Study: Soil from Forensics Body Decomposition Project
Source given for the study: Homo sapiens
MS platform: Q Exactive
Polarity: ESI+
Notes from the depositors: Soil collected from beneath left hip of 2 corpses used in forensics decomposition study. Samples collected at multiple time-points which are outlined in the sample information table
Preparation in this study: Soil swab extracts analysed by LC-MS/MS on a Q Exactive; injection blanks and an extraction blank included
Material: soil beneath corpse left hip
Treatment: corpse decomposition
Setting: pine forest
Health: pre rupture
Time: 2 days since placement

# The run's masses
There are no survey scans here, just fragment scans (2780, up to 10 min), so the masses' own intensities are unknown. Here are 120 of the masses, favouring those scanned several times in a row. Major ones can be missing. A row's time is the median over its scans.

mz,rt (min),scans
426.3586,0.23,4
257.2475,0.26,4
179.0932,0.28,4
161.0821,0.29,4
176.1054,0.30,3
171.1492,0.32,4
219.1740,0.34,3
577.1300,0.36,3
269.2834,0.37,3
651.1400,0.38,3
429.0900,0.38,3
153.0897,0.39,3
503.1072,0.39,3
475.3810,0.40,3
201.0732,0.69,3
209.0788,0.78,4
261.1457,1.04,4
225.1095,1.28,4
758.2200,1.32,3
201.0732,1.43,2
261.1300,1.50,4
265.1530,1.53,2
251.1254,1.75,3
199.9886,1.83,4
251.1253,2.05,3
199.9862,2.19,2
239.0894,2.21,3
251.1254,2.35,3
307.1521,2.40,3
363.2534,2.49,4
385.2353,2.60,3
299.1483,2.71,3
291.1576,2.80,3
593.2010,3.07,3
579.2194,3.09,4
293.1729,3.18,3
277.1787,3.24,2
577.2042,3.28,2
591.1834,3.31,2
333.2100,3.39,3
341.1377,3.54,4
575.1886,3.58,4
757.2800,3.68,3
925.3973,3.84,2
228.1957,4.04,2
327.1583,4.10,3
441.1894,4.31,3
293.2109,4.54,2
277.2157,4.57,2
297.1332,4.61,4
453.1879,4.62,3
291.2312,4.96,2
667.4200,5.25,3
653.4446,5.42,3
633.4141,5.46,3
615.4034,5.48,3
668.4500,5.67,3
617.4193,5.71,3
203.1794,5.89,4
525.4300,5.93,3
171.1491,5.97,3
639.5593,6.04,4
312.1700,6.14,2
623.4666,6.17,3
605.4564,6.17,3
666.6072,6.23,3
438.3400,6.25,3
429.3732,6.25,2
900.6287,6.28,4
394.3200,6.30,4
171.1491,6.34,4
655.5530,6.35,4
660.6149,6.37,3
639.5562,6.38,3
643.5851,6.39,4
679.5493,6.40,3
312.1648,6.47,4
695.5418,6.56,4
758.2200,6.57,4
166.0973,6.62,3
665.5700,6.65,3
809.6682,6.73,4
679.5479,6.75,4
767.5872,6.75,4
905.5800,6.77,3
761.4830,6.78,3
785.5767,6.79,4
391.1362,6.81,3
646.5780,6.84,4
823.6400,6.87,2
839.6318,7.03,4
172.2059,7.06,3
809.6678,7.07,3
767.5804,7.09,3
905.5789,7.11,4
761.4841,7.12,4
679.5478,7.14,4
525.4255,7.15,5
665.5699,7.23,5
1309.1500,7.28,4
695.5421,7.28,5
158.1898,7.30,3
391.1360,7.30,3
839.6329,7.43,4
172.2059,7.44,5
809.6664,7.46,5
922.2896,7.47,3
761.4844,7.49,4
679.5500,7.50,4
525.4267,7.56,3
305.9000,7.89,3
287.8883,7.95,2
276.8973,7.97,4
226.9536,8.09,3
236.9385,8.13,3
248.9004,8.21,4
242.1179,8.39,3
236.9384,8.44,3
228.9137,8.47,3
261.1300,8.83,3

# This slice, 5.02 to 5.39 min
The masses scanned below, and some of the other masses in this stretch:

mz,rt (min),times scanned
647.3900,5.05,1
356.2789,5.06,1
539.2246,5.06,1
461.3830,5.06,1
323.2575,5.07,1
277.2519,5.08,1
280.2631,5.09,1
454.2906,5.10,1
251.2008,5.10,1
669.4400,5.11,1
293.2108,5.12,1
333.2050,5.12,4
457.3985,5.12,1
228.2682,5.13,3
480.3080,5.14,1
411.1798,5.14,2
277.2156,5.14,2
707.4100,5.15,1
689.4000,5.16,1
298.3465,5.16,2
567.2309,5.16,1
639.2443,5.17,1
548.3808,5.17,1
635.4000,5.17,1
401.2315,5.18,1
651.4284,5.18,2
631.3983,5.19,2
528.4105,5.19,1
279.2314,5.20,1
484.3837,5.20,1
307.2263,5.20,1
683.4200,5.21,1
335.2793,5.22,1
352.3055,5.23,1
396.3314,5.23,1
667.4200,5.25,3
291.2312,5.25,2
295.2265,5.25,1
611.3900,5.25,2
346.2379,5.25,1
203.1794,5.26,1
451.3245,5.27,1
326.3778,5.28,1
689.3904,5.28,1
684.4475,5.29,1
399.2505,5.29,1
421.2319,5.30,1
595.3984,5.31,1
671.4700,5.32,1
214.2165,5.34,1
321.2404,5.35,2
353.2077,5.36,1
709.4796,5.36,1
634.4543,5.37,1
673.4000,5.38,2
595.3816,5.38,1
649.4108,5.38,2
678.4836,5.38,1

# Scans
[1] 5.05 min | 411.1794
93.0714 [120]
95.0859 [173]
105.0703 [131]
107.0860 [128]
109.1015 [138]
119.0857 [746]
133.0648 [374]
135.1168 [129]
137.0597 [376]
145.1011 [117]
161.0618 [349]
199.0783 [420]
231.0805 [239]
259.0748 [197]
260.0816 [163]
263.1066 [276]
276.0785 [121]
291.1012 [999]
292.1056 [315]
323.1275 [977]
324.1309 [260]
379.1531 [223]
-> Assigned product ions: 323.1275 C20H19O4+, 291.1012 C19H15O3+. C24H27O6+; most likely C24H26O6 as [M+H]+. No structure assigned.

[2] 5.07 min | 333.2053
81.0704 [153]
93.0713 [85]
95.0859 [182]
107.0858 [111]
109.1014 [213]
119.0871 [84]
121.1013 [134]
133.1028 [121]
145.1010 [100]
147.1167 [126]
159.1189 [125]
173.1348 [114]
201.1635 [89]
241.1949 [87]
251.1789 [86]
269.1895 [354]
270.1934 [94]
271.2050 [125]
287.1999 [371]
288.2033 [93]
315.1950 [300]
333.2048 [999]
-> Fragments: 315.1950 C20H27O3+, 287.1999 C19H27O2+, 269.1895 C19H25O+, 109.1014 C8H13+, 95.0859 C7H11+, 81.0704 C6H9+. Ion formula C20H29O4+; adduct and structure open.

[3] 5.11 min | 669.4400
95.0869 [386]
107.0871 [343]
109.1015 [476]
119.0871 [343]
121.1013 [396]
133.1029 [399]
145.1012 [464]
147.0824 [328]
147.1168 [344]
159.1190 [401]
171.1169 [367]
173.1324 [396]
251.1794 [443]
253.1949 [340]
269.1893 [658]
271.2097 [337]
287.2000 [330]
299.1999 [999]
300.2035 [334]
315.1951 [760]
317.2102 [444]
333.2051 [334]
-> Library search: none. No confident formula. Low-mass fragments fit 173.1324 C13H17+, 171.1169 C13H15+, 145.1012 C11H13+, 121.1013 C9H13+, 109.1015 C8H13+.

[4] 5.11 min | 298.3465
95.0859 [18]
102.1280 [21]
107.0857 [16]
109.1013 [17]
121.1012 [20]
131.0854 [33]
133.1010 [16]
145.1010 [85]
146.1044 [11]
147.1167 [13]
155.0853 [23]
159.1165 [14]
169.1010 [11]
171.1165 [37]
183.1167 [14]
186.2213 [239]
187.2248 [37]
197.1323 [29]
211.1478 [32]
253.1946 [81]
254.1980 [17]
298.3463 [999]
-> Ion formula C20H44N+; adduct and structure open.

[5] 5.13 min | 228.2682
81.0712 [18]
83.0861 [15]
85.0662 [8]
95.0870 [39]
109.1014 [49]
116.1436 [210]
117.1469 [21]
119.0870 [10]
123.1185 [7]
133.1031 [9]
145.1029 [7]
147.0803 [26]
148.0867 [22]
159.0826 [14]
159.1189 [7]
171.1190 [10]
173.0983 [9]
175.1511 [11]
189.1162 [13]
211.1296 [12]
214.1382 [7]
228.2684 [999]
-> Ion formula C15H34N+; adduct and structure open. Likely class: Organonitrogen compounds. A better scan would help confirm this.

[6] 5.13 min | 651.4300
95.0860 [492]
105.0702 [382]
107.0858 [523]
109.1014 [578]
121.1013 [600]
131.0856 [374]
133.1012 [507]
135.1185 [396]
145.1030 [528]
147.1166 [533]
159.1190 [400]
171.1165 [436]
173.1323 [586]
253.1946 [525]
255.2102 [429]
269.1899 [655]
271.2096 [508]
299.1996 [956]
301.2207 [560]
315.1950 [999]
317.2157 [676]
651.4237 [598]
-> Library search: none. No confident formula. Low-mass fragments fit 173.1323 C13H17+, 147.1166 C11H15+, 121.1013 C9H13+, 109.1014 C8H13+, 107.0858 C8H11+.

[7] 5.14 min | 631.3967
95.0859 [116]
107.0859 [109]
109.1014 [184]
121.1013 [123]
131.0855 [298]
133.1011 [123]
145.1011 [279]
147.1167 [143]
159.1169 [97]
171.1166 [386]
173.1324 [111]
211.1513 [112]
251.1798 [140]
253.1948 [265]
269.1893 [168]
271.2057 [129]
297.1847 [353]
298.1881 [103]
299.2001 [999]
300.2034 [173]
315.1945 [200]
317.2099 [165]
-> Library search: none. No confident formula. Low-mass fragments fit 171.1166 C13H15+, 147.1167 C11H15+, 145.1011 C11H13+, 131.0855 C10H11+, 109.1014 C8H13+.

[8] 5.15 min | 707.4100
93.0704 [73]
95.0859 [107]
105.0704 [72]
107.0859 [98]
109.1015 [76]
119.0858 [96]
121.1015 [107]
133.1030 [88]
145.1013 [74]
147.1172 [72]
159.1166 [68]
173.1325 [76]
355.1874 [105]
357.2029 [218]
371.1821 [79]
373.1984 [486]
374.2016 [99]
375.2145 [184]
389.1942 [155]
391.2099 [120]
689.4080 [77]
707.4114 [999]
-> C40H60NaO9+; most likely C40H60O9 as [M+Na]+. No structure assigned.

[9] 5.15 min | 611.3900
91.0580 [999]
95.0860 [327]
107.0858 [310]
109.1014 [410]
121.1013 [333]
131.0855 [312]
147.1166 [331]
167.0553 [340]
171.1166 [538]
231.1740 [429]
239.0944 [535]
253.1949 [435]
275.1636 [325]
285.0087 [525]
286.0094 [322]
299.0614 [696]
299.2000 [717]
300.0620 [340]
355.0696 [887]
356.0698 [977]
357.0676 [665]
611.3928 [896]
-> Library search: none. No confident formula. Low-mass fragments fit 171.1166 C13H15+, 147.1166 C11H15+, 121.1013 C9H13+, 109.1014 C8H13+, 95.0860 C7H11+.

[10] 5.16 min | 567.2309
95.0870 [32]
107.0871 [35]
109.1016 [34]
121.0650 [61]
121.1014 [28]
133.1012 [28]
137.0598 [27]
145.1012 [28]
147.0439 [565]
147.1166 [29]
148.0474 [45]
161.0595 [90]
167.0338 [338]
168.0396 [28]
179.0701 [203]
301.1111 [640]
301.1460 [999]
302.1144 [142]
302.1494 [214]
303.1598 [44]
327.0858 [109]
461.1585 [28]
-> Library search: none. Candidate ion formulas, none certain: C28H36N2NaO9+ 0.11. Low-mass fragments fit 121.0650 C8H9O+.

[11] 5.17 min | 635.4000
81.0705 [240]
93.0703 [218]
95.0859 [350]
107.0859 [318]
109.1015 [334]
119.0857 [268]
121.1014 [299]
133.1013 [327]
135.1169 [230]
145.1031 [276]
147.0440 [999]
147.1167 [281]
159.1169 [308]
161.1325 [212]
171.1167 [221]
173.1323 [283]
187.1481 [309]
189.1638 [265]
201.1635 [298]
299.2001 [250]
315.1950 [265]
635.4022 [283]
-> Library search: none. No confident formula. Low-mass fragments fit 159.1169 C12H15+, 133.1013 C10H13+, 109.1015 C8H13+, 107.0859 C8H11+, 95.0859 C7H11+.

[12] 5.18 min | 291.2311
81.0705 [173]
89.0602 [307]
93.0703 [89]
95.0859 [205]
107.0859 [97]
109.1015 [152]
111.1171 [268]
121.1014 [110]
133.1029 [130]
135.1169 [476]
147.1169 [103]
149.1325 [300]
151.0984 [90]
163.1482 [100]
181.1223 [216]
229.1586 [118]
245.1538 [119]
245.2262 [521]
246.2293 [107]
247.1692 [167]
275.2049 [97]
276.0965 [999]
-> Assigned ions: 245.2262 C18H29+, 149.1325 C11H17+, 135.1169 C10H15+, 111.1171 C8H15+. C19H31O2+; most likely C19H30O2 as [M+H]+. No structure assigned.
Candidates for C19H30O2 [M+H]+, with the chance of each:
- CC12CCCCC1CCC1C3CCCC3(C(=O)O)CCC12, p=0.21
- C=CCCCC1C(=C)CCC2C(C)(C(=O)O)CCCC12C, p=0.09
- CC1CC23CC1CCC2C1(C)CCCC(C)(C(=O)O)C1C3, p=0.05
- other, p=0.65

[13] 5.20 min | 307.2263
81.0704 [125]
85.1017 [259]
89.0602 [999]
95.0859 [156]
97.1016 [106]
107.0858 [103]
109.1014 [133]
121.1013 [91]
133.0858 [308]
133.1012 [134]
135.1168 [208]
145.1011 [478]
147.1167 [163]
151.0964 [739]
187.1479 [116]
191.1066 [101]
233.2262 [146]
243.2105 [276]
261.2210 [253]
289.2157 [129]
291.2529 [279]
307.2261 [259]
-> Assigned ions: 261.2210 C18H29O+, 243.2105 C18H27+, 145.1011 C11H13+, 85.1017 C6H13+. C19H31O3+; most likely C19H30O3 as [M+H]+. No structure assigned.
Candidates for C19H30O3 [M+H]+, with the chance of each:
- Oxandrolone, CC12COC(=O)CC1CCC1C2CCC2(C)C1CCC2(C)O, p=0.17
- CC12CCC3C(CCC4CCCCC43C)C1CC(O)C(=O)O2, p=0.03
- other, p=0.80

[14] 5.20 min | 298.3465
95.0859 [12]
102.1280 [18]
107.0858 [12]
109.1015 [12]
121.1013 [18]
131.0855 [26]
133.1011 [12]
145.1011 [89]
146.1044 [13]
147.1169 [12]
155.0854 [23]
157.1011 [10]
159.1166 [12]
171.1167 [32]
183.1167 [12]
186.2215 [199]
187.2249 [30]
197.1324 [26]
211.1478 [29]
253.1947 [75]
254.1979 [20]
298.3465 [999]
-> Assigned ions: 186.2215 C12H28N+, 102.1280 C6H16N+. Ion formula C20H44N+; adduct and structure open.

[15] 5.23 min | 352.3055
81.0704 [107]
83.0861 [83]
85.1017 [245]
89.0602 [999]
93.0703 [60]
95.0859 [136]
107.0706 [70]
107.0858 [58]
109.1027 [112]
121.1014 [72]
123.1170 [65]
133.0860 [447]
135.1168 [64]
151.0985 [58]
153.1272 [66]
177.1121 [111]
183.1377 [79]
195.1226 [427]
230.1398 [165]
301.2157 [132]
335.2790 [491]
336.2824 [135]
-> Peaks explained: 335.2790 C18H39O5+, 195.1226 C8H19O5+. C18H42NO5+; most likely C18H38O5 as [M+NH4]+. No structure assigned.
Candidates for C18H38O5 [M+NH4]+, with the chance of each:
- 2-[2-[2-(2-decoxyethoxy)ethoxy]ethoxy]ethanol, CCCCCCCCCCOCCOCCOCCOCCO, p=0.37
- 2-[2-[2-[2-(8-methylnonoxy)ethoxy]ethoxy]ethoxy]ethanol, CC(C)CCCCCCCOCCOCCOCCOCCO, p=0.05
- other, p=0.58

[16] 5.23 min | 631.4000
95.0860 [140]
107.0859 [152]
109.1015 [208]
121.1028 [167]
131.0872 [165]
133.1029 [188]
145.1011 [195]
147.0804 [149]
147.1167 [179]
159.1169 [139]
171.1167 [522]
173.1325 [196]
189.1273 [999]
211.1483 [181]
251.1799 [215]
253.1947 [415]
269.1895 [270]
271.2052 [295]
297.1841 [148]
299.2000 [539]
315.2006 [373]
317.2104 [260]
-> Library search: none. No confident formula. Low-mass fragments fit 173.1325 C13H17+, 171.1167 C13H15+, 147.1167 C11H15+, 145.1011 C11H13+, 109.1015 C8H13+.

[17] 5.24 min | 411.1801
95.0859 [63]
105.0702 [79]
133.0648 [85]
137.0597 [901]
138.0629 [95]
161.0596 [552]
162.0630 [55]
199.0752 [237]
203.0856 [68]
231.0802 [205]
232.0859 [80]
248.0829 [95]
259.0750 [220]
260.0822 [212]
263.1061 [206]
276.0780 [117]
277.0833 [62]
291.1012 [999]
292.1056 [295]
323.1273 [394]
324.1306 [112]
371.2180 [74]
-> C24H27O6+; most likely C24H26O6 as [M+H]+. No structure assigned.

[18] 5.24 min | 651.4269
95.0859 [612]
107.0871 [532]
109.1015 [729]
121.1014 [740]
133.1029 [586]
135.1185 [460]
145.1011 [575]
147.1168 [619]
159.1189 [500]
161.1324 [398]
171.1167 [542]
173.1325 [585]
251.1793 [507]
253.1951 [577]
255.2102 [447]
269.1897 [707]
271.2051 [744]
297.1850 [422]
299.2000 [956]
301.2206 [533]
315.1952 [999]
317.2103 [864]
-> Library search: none. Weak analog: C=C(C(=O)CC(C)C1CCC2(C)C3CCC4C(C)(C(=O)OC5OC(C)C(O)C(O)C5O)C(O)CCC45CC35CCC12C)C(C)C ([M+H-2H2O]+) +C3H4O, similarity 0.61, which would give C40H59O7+. No confident formula. Low-mass fragments fit 173.1325 C13H17+, 147.1168 C11H15+, 121.1014 C9H13+, 109.1015 C8H13+, 95.0859 C7H11+.

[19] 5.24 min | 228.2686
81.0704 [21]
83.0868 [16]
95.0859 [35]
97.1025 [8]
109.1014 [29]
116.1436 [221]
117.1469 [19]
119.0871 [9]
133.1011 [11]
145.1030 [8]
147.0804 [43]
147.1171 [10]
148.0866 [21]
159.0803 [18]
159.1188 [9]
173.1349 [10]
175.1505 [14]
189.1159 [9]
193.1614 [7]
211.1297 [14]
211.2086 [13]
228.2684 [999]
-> Ion formula C15H34N+; adduct and structure open. A better scan would help confirm this.

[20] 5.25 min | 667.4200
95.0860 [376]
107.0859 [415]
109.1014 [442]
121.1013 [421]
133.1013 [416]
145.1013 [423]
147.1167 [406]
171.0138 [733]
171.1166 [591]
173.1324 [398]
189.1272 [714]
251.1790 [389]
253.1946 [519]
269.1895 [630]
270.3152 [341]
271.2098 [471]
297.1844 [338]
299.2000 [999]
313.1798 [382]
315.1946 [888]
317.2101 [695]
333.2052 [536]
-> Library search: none. Candidate ion formulas, none certain: C40H59O8+ 0.68. If right, neutral C40H58O8, [M+H]+. Low-mass fragments fit 171.1166 C13H15+, 145.1013 C11H13+, 133.1013 C10H13+, 121.1013 C9H13+, 109.1014 C8H13+.

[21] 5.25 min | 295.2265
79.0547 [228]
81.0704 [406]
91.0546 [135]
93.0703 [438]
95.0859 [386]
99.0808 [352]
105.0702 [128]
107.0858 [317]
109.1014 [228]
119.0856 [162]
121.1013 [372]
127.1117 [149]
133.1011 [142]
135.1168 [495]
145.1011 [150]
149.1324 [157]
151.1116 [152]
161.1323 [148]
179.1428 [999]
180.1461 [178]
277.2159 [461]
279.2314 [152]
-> Assigned product ions: 179.1428 C12H19O+, 135.1168 C10H15+. C18H30O3, [M+H]+: FA 18:3;O or an isomer (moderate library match).

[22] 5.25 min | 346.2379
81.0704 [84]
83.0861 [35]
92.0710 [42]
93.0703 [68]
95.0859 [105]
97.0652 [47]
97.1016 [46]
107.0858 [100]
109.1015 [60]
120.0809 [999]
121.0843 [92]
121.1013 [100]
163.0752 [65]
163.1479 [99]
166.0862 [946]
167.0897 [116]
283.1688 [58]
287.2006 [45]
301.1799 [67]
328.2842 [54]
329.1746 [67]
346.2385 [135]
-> C21H32NO3+; most likely C21H31NO3 as [M+H]+. No structure assigned.

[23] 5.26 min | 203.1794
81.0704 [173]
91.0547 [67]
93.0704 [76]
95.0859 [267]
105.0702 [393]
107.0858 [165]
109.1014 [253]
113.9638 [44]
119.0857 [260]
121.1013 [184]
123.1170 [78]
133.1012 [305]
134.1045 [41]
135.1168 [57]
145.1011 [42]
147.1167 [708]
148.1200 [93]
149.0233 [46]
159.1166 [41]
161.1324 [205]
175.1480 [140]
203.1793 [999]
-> Fragments: 147.1167 C11H15+, 133.1012 C10H13+, 105.0702 C8H9+. Ion formula C15H23+; adduct and structure open.

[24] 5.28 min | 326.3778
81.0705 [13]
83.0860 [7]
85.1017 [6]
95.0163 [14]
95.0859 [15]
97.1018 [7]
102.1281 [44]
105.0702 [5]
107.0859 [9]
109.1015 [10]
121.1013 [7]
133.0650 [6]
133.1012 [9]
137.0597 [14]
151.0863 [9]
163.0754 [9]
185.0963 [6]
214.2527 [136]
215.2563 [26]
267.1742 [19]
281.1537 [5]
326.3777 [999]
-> Ion formula C22H48N+; adduct and structure open. Likely class: Organonitrogen compounds.

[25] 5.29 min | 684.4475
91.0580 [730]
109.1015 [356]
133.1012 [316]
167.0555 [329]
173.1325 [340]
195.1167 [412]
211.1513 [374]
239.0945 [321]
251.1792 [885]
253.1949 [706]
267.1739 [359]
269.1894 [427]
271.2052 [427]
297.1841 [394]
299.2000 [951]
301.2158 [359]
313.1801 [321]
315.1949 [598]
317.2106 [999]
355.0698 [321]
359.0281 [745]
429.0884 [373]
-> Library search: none. No confident formula. Low-mass fragments fit 173.1325 C13H17+, 133.1012 C10H13+, 109.1015 C8H13+.

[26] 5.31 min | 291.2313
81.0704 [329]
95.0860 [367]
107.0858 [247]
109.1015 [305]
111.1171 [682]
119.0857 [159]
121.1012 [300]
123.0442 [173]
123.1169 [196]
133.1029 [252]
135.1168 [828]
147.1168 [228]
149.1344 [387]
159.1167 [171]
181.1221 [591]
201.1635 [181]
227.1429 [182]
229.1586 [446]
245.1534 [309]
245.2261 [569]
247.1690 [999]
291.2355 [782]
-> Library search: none. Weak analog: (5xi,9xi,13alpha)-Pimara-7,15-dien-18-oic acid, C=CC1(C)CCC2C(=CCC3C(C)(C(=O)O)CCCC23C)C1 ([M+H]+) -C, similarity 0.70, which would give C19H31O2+. Candidate ion formulas, none certain: C19H31O2+ 0.89; C14H32ClN4+ 0.09. Losses from the precursor: CH2O2 to 245.2261. Low-mass fragments fit 135.1168 C10H15+, 111.1171 C8H15+, 109.1015 C8H13+, 95.0860 C7H11+, 81.0704 C6H9+.

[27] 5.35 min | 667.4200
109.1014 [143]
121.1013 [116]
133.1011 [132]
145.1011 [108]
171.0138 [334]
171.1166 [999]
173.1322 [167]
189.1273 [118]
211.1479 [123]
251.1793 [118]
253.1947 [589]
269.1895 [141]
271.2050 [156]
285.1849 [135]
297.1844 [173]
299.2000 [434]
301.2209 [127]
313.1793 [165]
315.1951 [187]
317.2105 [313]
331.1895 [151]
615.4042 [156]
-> Best ion formula, uncertain: C40H59O8+. Another ion of the same compound would help confirm this.

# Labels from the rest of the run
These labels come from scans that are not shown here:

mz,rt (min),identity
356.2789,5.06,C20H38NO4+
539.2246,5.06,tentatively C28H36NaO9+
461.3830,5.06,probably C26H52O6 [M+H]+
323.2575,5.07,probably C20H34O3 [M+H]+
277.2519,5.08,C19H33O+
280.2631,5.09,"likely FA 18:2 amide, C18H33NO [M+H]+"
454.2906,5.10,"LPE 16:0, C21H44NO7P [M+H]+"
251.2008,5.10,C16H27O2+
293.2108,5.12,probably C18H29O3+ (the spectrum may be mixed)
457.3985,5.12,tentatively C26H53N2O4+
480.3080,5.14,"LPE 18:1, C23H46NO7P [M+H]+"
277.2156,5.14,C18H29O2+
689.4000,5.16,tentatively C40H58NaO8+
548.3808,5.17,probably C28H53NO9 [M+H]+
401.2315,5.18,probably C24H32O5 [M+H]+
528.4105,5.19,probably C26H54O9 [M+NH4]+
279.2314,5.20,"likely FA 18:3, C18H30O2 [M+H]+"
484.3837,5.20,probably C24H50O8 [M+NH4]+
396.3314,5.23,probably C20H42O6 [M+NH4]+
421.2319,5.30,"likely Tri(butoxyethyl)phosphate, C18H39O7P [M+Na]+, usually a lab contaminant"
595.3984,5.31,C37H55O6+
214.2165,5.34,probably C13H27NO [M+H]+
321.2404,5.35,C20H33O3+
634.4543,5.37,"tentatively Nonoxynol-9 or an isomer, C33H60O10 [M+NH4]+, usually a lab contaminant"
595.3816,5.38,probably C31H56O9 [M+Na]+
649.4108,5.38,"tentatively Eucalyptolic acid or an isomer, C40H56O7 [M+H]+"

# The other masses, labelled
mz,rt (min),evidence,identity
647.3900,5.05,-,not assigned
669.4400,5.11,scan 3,not assigned
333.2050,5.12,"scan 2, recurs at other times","C20H29O4+ (perhaps background, or a peak's tail)"
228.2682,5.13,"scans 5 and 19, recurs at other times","probably C15H34N+ (perhaps background, or a peak's tail)"
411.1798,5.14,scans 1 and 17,probably C24H26O6 [M+H]+
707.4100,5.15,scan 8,probably C40H60O9 [M+Na]+
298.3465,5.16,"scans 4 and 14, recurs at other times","probably C20H44N+ (perhaps background, or a peak's tail)"
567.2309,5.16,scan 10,not assigned
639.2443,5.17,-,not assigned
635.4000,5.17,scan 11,not assigned
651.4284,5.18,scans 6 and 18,not assigned
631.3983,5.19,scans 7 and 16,not assigned
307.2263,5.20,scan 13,probably C19H30O3 [M+H]+
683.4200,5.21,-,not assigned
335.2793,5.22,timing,probably [M+H]+ of the molecule that gives 352.3055 (C18H38O5)
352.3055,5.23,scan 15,probably C18H38O5 [M+NH4]+
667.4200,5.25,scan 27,tentatively C40H59O8+
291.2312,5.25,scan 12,probably C19H30O2 [M+H]+
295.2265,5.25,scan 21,"tentatively FA 18:3;O or an isomer, C18H30O3 [M+H]+"
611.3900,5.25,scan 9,not assigned
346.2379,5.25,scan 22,probably C21H31NO3 [M+H]+
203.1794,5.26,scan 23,C15H23+
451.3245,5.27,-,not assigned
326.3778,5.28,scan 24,C22H48N+
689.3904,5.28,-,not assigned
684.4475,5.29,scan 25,not assigned
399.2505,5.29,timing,"probably [M+H]+ of the molecule that gives 421.2319 (likely Tri(butoxyethyl)phosphate), usually a lab contaminant"
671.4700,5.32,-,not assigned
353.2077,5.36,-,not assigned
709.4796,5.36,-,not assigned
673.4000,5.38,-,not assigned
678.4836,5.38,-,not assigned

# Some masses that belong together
- At 5.23 min, 2 masses probably come from one molecule, C18H38O5: 352.3055 [M+NH4]+ and 335.2793 [M+H]+.
- At 5.30 min, 2 masses probably come from one molecule, likely Tri(butoxyethyl)phosphate (C18H39O7P), usually a lab contaminant: 421.2319 [M+Na]+ and 399.2505 [M+H]+.